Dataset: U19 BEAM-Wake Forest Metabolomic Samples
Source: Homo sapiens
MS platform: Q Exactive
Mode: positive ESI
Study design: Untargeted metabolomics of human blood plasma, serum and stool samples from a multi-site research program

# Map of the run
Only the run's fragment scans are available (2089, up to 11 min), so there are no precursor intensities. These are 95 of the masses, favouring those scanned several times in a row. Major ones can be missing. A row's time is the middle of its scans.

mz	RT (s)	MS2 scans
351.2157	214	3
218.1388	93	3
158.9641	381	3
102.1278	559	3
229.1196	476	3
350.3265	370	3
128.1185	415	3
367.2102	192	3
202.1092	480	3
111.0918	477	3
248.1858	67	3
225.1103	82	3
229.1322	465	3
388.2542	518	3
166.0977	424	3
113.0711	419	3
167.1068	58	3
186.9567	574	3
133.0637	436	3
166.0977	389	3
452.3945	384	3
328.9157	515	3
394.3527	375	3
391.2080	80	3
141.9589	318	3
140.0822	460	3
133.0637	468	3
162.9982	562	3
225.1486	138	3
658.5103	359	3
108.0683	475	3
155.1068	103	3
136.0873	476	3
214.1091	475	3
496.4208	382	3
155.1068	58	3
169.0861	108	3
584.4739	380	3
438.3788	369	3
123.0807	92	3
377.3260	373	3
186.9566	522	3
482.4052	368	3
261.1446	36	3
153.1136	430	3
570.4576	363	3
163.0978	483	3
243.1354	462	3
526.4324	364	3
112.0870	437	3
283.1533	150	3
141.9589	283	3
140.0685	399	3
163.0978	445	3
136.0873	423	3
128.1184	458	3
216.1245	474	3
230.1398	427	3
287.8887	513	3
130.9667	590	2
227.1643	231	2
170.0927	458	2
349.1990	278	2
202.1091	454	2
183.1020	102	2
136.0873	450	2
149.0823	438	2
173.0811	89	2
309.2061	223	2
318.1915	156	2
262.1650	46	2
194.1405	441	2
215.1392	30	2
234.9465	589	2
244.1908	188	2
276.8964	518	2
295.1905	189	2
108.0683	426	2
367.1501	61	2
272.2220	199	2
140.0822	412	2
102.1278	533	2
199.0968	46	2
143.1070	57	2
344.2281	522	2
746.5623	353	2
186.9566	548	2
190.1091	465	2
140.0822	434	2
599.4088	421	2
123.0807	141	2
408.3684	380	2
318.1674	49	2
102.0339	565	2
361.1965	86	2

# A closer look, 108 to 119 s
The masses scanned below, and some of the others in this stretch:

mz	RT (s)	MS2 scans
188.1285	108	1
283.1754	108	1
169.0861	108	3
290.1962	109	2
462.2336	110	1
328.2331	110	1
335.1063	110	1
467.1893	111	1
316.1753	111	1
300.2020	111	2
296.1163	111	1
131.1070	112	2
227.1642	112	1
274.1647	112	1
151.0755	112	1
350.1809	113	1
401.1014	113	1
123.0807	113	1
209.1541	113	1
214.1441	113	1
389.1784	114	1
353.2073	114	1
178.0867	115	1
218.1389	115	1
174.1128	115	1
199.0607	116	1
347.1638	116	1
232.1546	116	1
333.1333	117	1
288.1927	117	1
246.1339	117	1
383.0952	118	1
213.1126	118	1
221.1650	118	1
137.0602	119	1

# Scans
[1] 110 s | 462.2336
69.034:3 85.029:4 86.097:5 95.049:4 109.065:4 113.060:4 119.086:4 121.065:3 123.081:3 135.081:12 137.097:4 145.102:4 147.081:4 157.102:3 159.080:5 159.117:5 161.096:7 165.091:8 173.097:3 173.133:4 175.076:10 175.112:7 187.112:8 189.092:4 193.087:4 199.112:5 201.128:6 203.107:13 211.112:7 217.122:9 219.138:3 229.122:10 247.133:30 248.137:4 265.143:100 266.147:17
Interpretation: Ion C21H36NO10+, likely [M+NH4]+ of C21H32O10; structure open. Estimated probability 0.99. Class: Prenol lipids.
Peak assignments:
95.049 = C6H7O+
109.065 = C7H9O+
135.081 = C9H11O+
137.097 = C9H13O+
145.102 = C11H13+
147.081 = C10H11O+
159.080 = C11H11O+
159.117 = C12H15+
161.096 = C11H13O+
165.091 = C10H13O2+
173.133 = C13H17+
175.076 = C11H11O2+
175.112 = C12H15O+
187.112 = C13H15O+
199.112 = C14H15O+
201.128 = C14H17O+
203.107 = C13H15O2+
211.112 = C15H15O+
217.122 = C14H17O2+
229.122 = C15H17O2+
247.133 = C15H19O3+
265.143 = C15H21O4+ loss of C6H15NO6
Ranked candidates for C21H32O10 [M+NH4]+:
dihydrophaseic acid 4-O-glucoside, CC(C=CC1(O)C2(C)COC1(C)CC(OC1OC(CO)C(O)C(O)C1O)C2)=CC(=O)O 0.28
CC1C2(OC3OC(CO)C(O)C(O)C3O)CC34CC(=O)OC3(CC(O)C4C)C1(C)CO2 0.05
none of these 0.67

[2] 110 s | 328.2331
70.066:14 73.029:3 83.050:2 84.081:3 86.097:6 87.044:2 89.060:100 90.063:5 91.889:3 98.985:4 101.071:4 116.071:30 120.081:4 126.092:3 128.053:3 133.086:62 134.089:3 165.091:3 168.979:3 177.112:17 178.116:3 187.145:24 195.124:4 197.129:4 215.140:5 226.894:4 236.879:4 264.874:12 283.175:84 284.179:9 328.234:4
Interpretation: Tentative composition C14H34NO7+. Estimated probability 0.70.
Peak assignments:
89.060 = C4H9O2+
133.086 = C6H13O3+
177.112 = C8H17O4+
283.175 = C12H27O7+ loss of C2H7N
328.234 = precursor

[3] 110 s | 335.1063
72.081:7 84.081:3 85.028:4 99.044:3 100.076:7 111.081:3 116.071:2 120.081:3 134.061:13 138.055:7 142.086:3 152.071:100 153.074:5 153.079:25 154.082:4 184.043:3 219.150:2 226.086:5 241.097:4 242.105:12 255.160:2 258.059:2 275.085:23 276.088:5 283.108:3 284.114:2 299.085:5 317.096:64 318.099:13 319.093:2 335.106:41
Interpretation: Ion C16H19N2O4S+, likely [M+H]+ of C16H18N2O4S; structure open. Estimated probability 0.72.
Peak assignments:
72.081 = C4H10N+
100.076 = C5H10NO+
134.061 = C8H8NO+
138.055 = C7H8NO2+ loss of C9H11NO2S
152.071 = C8H10NO2+ loss of C8H9NO2S
153.079 = C8H11NO2+•
226.086 = C14H12NO2+ loss of C2H7NO2S
241.097 = C14H13N2O2+ loss of C2H6O2S
242.105 = C14H14N2O2+•
275.085 = C14H15N2O2S+ loss of C2H4O2
299.085 = C16H15N2O2S+ loss of 2 H2O
317.096 = C16H17N2O3S+ loss of H2O
335.106 = precursor

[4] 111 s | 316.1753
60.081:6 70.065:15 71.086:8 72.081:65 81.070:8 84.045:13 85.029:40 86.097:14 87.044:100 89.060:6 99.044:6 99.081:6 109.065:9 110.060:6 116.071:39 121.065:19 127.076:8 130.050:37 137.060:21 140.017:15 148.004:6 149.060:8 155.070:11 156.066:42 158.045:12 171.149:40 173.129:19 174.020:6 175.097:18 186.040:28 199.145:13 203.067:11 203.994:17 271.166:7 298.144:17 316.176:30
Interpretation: acylcarnitine; CAR 8:2;O2; C15H25NO6; [M+H]+.
Peak assignments:
60.081 = C3H10N+
70.065 = C4H8N+
71.086 = C5H11+
72.081 = C4H10N+
81.070 = C6H9+
84.045 = C4H6NO+
85.029 = C4H5O2+
86.097 = C5H12N+
87.044 = C4H7O2+
89.060 = C4H9O2+
99.044 = C5H7O2+
99.081 = C6H11O+
109.065 = C7H9O+
110.060 = C6H8NO+
116.071 = C5H10NO2+
121.065 = C8H9O+ loss of C7H17NO5
127.076 = C7H11O2+ loss of C8H15NO4
130.050 = C5H8NO3+ loss of C10H18O3
137.060 = C8H9O2+ loss of C7H17NO4
149.060 = C9H9O2+
155.070 = C8H11O3+ loss of C7H15NO3
156.066 = C7H10NO3+ loss of C8H16O3
158.045 = C6H8NO4+ loss of C9H18O2
175.097 = C8H15O4+ loss of C7H11NO2
186.040 = C7H8NO5+ loss of C8H18O
316.176 = precursor

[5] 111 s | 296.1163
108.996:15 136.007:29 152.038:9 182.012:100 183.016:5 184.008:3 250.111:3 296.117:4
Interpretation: Ion C11H22NO6S+, likely [M+H]+ of C11H21NO6S; structure open. Estimated probability 0.89. Class: Carboxylic acids and derivatives.
Peak assignments:
108.996 = C2H5O3S+ loss of C9H17NO3
136.007 = C3H6NO3S+ loss of C8H16O3
152.038 = C4H10NO3S+ loss of C7H12O3
182.012 = C4H8NO5S+ loss of C7H14O
296.117 = precursor
Ranked candidates for C11H21NO6S [M+H]+:
CCCCCC(=O)CC(NCCS(=O)(=O)O)C(=O)O (in silico) 0.19
none of these 0.81

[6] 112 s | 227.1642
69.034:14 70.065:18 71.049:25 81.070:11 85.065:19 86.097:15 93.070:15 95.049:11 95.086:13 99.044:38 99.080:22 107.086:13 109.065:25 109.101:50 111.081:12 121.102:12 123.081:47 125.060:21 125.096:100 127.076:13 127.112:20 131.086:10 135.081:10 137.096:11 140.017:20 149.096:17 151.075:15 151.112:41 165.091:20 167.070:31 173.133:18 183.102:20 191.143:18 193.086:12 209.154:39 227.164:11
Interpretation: Level 4: C13H23O3+.
Peak assignments:
69.034 = C4H5O+ loss of C9H18O2
71.049 = C4H7O+ loss of C9H16O2
81.070 = C6H9+ loss of C7H14O3
85.065 = C5H9O+ loss of C8H14O2
93.070 = C7H9+ loss of C6H14O3
95.049 = C6H7O+ loss of C7H16O2
95.086 = C7H11+ loss of C6H12O3
99.044 = C5H7O2+ loss of C8H16O
99.080 = C6H11O+ loss of C7H12O2
107.086 = C8H11+ loss of C5H12O3
109.065 = C7H9O+ loss of C6H14O2
109.101 = C8H13+ loss of C5H10O3
111.081 = C7H11O+ loss of C6H12O2
121.102 = C9H13+ loss of C4H10O3
123.081 = C8H11O+ loss of C5H12O2
125.060 = C7H9O2+ loss of C6H14O
125.096 = C8H13O+ loss of C5H10O2
127.076 = C7H11O2+ loss of C6H12O
127.112 = C8H15O+ loss of C5H8O2
131.086 = C10H11+
137.096 = C9H13O+ loss of C4H10O2
149.096 = C10H13O+
151.112 = C10H15O+ loss of C3H8O2
165.091 = C10H13O2+
173.133 = C13H17+ loss of 3 H2O
183.102 = C10H15O3+ loss of C3H8
191.143 = C13H19O+ loss of 2 H2O
209.154 = C13H21O2+ loss of H2O
227.164 = precursor

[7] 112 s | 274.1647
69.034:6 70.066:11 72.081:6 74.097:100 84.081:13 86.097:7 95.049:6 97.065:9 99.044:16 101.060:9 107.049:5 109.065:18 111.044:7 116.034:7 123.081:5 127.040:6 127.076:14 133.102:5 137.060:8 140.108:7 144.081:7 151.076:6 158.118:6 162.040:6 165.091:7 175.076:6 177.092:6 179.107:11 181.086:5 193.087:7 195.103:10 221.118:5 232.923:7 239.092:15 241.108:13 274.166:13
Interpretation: Tentative composition C13H24NO5+. Estimated probability 0.59.
Peak assignments:
69.034 = C4H5O+
70.066 = C4H8N+
72.081 = C4H10N+
74.097 = C4H12N+
84.081 = C5H10N+ loss of C8H14O5
86.097 = C5H12N+ loss of C8H12O5
95.049 = C6H7O+ loss of C7H17NO4
97.065 = C6H9O+ loss of C7H15NO4
99.044 = C5H7O2+ loss of C8H17NO3
101.060 = C5H9O2+ loss of C8H15NO3
107.049 = C7H7O+
109.065 = C7H9O+ loss of C6H15NO4
111.044 = C6H7O2+ loss of C7H17NO3
116.034 = C4H6NO3+ loss of C9H18O2
123.081 = C8H11O+ loss of C5H13NO4
127.040 = C6H7O3+ loss of C7H17NO2
127.076 = C7H11O2+ loss of C6H13NO3
133.102 = C10H13+
137.060 = C8H9O2+
140.108 = C8H14NO+ loss of C5H10O4
144.081 = C10H10N+
158.118 = C8H16NO2+ loss of C5H8O3
162.040 = C5H8NO5+ loss of C8H16
165.091 = C10H13O2+
175.076 = C11H11O2+
177.092 = C11H13O2+
179.107 = C11H15O2+
181.086 = C10H13O3+
193.087 = C11H13O3+
195.103 = C11H15O3+
221.118 = C13H17O3+ loss of 2 H2O + NH3
274.166 = precursor

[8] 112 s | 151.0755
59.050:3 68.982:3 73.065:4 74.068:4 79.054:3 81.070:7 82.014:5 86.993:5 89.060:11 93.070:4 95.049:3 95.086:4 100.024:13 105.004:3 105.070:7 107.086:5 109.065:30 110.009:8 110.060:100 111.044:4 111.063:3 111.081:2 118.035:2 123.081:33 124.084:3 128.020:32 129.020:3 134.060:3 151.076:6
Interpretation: Ion C9H11O2+, likely [M+H]+ of C9H10O2; structure open. Much of the strong signal is not assigned to this ion.

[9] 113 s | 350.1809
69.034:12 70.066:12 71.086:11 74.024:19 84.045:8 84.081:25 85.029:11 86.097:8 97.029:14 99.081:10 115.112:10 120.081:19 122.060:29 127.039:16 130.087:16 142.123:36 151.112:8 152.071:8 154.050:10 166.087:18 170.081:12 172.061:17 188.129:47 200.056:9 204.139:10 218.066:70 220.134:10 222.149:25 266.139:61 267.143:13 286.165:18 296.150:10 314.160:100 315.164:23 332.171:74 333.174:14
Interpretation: Ion C15H28NO8+, likely [M+H]+ of C15H27NO8; structure open. Estimated probability 0.99.
Peak assignments:
69.034 = C4H5O+
70.066 = C4H8N+
71.086 = C5H11+
74.024 = C2H4NO2+
84.045 = C4H6NO+
84.081 = C5H10N+
85.029 = C4H5O2+
86.097 = C5H12N+
97.029 = C5H5O2+
99.081 = C6H11O+
115.112 = C7H15O+
120.081 = C8H10N+
122.060 = C7H8NO+
127.039 = C6H7O3+
130.087 = C6H12NO2+
142.123 = C8H16NO+
151.112 = C10H15O+ loss of C5H13NO7
152.071 = C8H10NO2+
154.050 = C7H8NO3+
166.087 = C9H12NO2+
170.081 = C8H12NO3+ loss of C7H16O5
172.061 = C7H10NO4+ loss of C8H18O4
188.129 = C9H18NO3+ loss of C6H10O5
204.139 = C13H18NO+
218.066 = C8H12NO6+ loss of C7H16O2
220.134 = C13H18NO2+
222.149 = C13H20NO2+
266.139 = C14H20NO4+
286.165 = C14H24NO5+ loss of CH2O2 + H2O
296.150 = C15H22NO5+ loss of 3 H2O
314.160 = C15H24NO6+ loss of 2 H2O
332.171 = C15H26NO7+ loss of H2O

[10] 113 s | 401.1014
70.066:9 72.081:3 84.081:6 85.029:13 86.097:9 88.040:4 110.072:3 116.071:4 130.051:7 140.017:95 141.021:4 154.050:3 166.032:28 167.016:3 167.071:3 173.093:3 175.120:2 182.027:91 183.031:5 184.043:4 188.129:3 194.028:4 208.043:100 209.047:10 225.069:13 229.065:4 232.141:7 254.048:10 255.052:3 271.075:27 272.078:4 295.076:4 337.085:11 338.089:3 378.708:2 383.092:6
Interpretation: Ion C16H21N2O8S+, likely [M+H]+ of C16H20N2O8S; structure open. Estimated probability 0.96. Class: Carboxylic acids and derivatives.
Peak assignments:
70.066 = C4H8N+
84.081 = C5H10N+
85.029 = C4H5O2+
86.097 = C5H12N+
88.040 = C3H6NO2+
130.051 = C5H8NO3+
140.017 = C6H6NOS+
166.032 = C8H8NOS+
182.027 = C8H8NO2S+
208.043 = C10H10NO2S+ loss of C6H11NO6
225.069 = C10H13N2O2S+ loss of C6H8O6
254.048 = C11H12NO4S+ loss of C5H9NO4
271.075 = C11H15N2O4S+ loss of C5H6O4
295.076 = C13H15N2O4S+ loss of C3H6O4
337.085 = C15H17N2O5S+ loss of CH2O2 + H2O
383.092 = C16H19N2O7S+ loss of H2O

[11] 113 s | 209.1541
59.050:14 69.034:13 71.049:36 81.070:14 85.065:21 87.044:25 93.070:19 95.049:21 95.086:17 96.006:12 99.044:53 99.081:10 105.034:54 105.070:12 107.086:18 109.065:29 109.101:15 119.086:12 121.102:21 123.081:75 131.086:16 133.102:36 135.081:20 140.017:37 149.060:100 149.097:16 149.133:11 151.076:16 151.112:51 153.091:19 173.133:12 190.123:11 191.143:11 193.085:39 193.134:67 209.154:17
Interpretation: Ion C13H21O2+, likely [M+H]+ of C13H20O2; structure open. Estimated probability 0.81.
Peak assignments:
59.050 = C3H7O+ loss of C10H14O
69.034 = C4H5O+ loss of C9H16O
71.049 = C4H7O+ loss of C9H14O
81.070 = C6H9+ loss of C7H12O2
85.065 = C5H9O+ loss of C8H12O
87.044 = C4H7O2+ loss of C9H14
93.070 = C7H9+ loss of C6H12O2
95.049 = C6H7O+ loss of C7H14O
95.086 = C7H11+ loss of C6H10O2
99.044 = C5H7O2+ loss of C8H14
99.081 = C6H11O+ loss of C7H10O
105.034 = C7H5O+
105.070 = C8H9+ loss of C5H12O2
107.086 = C8H11+ loss of C5H10O2
109.065 = C7H9O+ loss of C6H12O
109.101 = C8H13+ loss of C5H8O2
119.086 = C9H11+ loss of C4H10O2
121.102 = C9H13+ loss of C4H8O2
123.081 = C8H11O+ loss of C5H10O
131.086 = C10H11+
133.102 = C10H13+ loss of C3H8O2
135.081 = C9H11O+ loss of C4H10O
149.097 = C10H13O+ loss of C3H8O
149.133 = C11H17+ loss of C2H4O2
151.076 = C9H11O2+ loss of C4H10
151.112 = C10H15O+ loss of C3H6O
153.091 = C9H13O2+ loss of C4H8
173.133 = C13H17+ loss of 2 H2O
191.143 = C13H19O+ loss of H2O
209.154 = precursor

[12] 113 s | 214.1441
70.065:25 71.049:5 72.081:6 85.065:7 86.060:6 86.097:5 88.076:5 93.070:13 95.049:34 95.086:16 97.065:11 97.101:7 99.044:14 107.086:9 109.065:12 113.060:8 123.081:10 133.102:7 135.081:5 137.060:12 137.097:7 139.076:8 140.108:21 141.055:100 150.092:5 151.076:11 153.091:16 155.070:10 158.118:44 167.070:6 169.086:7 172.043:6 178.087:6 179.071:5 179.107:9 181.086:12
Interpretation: Tentative composition C11H20NO3+. Estimated probability 0.88.
Peak assignments:
71.049 = C4H7O+ loss of C7H13NO2
85.065 = C5H9O+ loss of C6H11NO2
93.070 = C7H9+ loss of C4H11NO3
95.049 = C6H7O+ loss of C5H13NO2
95.086 = C7H11+ loss of C4H9NO3
97.065 = C6H9O+ loss of C5H11NO2
97.101 = C7H13+ loss of C4H7NO3
99.044 = C5H7O2+ loss of C6H13NO
107.086 = C8H11+ loss of C3H9NO3
109.065 = C7H9O+ loss of C4H11NO2
113.060 = C6H9O2+ loss of C5H11NO
123.081 = C8H11O+ loss of C3H9NO2
133.102 = C10H13+
135.081 = C9H11O+
137.060 = C8H9O2+
137.097 = C9H13O+ loss of C2H7NO2
139.076 = C8H11O2+ loss of C3H9NO
141.055 = C7H9O3+ loss of C4H11N
150.092 = C9H12NO+
151.076 = C9H11O2+
153.091 = C9H13O2+ loss of C2H7NO
155.070 = C8H11O3+ loss of C3H9N
158.118 = C8H16NO2+ loss of C3H4O
169.086 = C9H13O3+ loss of C2H7N
179.107 = C11H15O2+ loss of H2O + NH3

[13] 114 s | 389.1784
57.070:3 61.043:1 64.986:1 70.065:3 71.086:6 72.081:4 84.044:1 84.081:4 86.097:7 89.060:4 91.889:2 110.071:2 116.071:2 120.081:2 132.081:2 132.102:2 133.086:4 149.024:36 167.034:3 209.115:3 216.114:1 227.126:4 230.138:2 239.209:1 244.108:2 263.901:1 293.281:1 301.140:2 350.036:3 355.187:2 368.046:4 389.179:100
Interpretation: Losses from the precursor: C6H10O5 to 227.126. Fragments with one fitting formula: 133.086 C6H13O3+, 132.081 C9H10N+, 89.060 C4H9O2+, 86.097 C5H12N+, 84.081 C5H10N+, 72.081 C4H10N+, 71.086 C5H11+, 70.065 C4H8N+, 57.070 C4H9+.

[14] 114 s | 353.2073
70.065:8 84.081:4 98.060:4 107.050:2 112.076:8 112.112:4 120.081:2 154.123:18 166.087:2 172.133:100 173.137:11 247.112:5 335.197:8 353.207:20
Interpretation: Ion C18H29N2O5+, likely [M+H]+ of C18H28N2O5; structure open. Estimated probability 0.82.
Peak assignments:
70.065 = C4H8N+
84.081 = C5H10N+
98.060 = C5H8NO+
112.076 = C6H10NO+
154.123 = C9H16NO+ loss of C9H13NO4
172.133 = C9H18NO2+ loss of C9H11NO3
335.197 = C18H27N2O4+ loss of H2O
353.207 = precursor

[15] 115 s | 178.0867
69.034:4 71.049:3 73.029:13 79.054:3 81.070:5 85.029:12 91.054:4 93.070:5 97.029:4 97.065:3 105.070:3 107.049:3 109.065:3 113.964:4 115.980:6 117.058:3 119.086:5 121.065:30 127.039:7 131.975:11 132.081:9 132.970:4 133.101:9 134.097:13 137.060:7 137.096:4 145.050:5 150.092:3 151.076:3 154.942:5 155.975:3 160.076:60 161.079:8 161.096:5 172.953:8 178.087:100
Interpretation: Tentative composition C10H12NO2+. Estimated probability 0.81.
Peak assignments:
69.034 = C4H5O+ loss of C6H7NO
71.049 = C4H7O+ loss of C6H5NO
73.029 = C3H5O2+ loss of C7H7N
79.054 = C6H7+ loss of C4H5NO2
81.070 = C6H9+ loss of C4H3NO2
85.029 = C4H5O2+ loss of C6H7N
91.054 = C7H7+ loss of C3H5NO2
93.070 = C7H9+ loss of C3H3NO2
97.029 = C5H5O2+ loss of C5H7N
97.065 = C6H9O+ loss of C4H3NO
105.070 = C8H9+ loss of C2H3NO2
107.049 = C7H7O+ loss of C3H5NO
109.065 = C7H9O+ loss of C3H3NO
119.086 = C9H11+ loss of CHNO2
121.065 = C8H9O+ loss of C2H3NO
132.081 = C9H10N+ loss of CH2O2
134.097 = C9H12N+ loss of CO2
137.060 = C8H9O2+ loss of C2H3N
150.092 = C9H12NO+ loss of CO
151.076 = C9H11O2+ loss of HCN
160.076 = C10H10NO+ loss of H2O
178.087 = precursor

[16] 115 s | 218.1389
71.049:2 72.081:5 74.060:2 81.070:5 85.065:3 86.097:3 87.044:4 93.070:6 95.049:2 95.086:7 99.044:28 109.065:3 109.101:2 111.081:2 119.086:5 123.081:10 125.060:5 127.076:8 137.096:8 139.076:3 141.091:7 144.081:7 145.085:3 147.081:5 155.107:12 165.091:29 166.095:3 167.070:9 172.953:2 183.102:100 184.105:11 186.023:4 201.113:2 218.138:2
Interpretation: Ion formula C10H20NO4+; adduct and structure open. Estimated probability 1.00.
Peak assignments:
81.070 = C6H9+ loss of C4H11NO4
93.070 = C7H9+
95.086 = C7H11+ loss of C3H9NO4
99.044 = C5H7O2+ loss of C5H13NO2
119.086 = C9H11+
123.081 = C8H11O+
125.060 = C7H9O2+
127.076 = C7H11O2+ loss of C3H9NO2
137.096 = C9H13O+
141.091 = C8H13O2+ loss of C2H7NO2
147.081 = C10H11O+
155.107 = C9H15O2+ loss of CH5NO2
165.091 = C10H13O2+ loss of 2 H2O + NH3
183.102 = C10H15O3+ loss of H2O + NH3
218.138 = precursor

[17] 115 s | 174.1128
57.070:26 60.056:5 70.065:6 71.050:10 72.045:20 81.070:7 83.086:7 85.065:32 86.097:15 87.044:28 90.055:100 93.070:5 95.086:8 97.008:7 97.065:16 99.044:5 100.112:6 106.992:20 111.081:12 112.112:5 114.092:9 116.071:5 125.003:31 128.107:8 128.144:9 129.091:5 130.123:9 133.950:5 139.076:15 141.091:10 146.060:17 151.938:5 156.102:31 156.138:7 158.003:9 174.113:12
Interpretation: Ion formula C8H16NO3+; adduct and structure open. Estimated probability 0.90. Class: Carboxylic acids and derivatives. A better scan would help confirm this.
Peak assignments:
57.070 = C4H9+ loss of C4H7NO3
70.065 = C4H8N+ loss of C4H8O3
71.050 = C4H7O+ loss of C4H9NO2
72.045 = C3H6NO+ loss of C5H10O2
81.070 = C6H9+ loss of C2H7NO3
83.086 = C6H11+ loss of C2H5NO3
85.065 = C5H9O+ loss of C3H7NO2
86.097 = C5H12N+ loss of C3H4O3
87.044 = C4H7O2+ loss of C4H9NO
90.055 = C3H8NO2+ loss of C5H8O
93.070 = C7H9+
95.086 = C7H11+ loss of CH5NO3
97.065 = C6H9O+ loss of C2H7NO2
99.044 = C5H7O2+ loss of C3H9NO
100.112 = C6H14N+ loss of C2H2O3
111.081 = C7H11O+ loss of CH5NO2
112.112 = C7H14N+ loss of CH2O3
114.092 = C6H12NO+ loss of C2H4O2
116.071 = C5H10NO2+ loss of C3H6O
128.107 = C7H14NO+ loss of CH2O2
129.091 = C7H13O2+ loss of CH3NO
130.123 = C7H16NO+ loss of CO2
139.076 = C8H11O2+ loss of H2O + NH3
156.102 = C8H14NO2+ loss of H2O
174.113 = precursor

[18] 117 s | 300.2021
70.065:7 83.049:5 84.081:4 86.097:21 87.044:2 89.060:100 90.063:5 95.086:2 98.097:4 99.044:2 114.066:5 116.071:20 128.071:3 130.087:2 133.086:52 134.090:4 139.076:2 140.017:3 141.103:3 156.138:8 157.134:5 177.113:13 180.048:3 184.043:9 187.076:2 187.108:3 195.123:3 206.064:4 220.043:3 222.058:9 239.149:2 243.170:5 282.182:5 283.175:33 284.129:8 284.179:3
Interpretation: Ion formula C12H30NO7+; adduct and structure open. Estimated probability 1.00. Class: Organooxygen compounds.
Peak assignments:
83.049 = C5H7O+
89.060 = C4H9O2+
133.086 = C6H13O3+
156.138 = C9H18NO+
283.175 = C12H27O7+ loss of NH3

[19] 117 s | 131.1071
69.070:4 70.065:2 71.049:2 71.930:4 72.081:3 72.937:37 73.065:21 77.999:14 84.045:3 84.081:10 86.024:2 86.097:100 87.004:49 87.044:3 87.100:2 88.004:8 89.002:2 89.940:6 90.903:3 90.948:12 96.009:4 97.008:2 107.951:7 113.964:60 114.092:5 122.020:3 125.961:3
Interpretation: Fragments with one fitting formula: 86.097 C5H12N+, 84.081 C5H10N+, 73.065 C4H9O+.

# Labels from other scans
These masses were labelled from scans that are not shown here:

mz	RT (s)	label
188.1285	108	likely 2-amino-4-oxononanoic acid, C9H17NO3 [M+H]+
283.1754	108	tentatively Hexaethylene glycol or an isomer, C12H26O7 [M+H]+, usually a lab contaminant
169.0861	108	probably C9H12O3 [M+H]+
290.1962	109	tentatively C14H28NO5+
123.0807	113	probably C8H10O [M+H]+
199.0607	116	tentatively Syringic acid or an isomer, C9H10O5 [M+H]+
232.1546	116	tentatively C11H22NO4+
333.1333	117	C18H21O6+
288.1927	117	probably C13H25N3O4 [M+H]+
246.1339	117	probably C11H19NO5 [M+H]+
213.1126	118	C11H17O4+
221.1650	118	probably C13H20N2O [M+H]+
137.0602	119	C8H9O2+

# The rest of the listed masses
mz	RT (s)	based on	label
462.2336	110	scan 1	probably C21H32O10 [M+NH4]+
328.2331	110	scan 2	tentatively C14H34NO7+
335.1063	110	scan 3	probably C16H18N2O4S [M+H]+
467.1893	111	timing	probably [M+Na]+ of the molecule that gives 462.2336 (C21H32O10)
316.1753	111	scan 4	CAR 8:2;O2, C15H25NO6 [M+H]+
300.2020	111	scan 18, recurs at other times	C12H30NO7+ (perhaps background, or a peak's tail)
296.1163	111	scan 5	probably C11H21NO6S [M+H]+
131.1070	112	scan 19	unknown
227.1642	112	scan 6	C13H23O3+
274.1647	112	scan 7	tentatively C13H24NO5+
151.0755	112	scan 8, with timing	probably [M+H-H2O]+ of the molecule that gives 169.0861 (C9H12O3)
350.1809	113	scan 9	probably C15H27NO8 [M+H]+
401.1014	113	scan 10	probably C16H20N2O8S [M+H]+
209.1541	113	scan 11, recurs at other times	probably C13H20O2 [M+H]+ (perhaps background, or a peak's tail)
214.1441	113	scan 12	tentatively C11H20NO3+
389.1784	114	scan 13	unknown
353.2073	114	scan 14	probably C18H28N2O5 [M+H]+
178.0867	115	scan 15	tentatively C10H12NO2+
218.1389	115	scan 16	C10H20NO4+
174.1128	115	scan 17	probably C8H16NO3+
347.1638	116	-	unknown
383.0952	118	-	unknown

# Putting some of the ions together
- At 108 s, 2 masses probably come from one molecule, C9H12O3: 169.0861 [M+H]+ and 151.0755 [M+H-H2O]+.
- At 110 s, 2 masses probably come from one molecule, C21H32O10: 462.2336 [M+NH4]+ and 467.1893 [M+Na]+.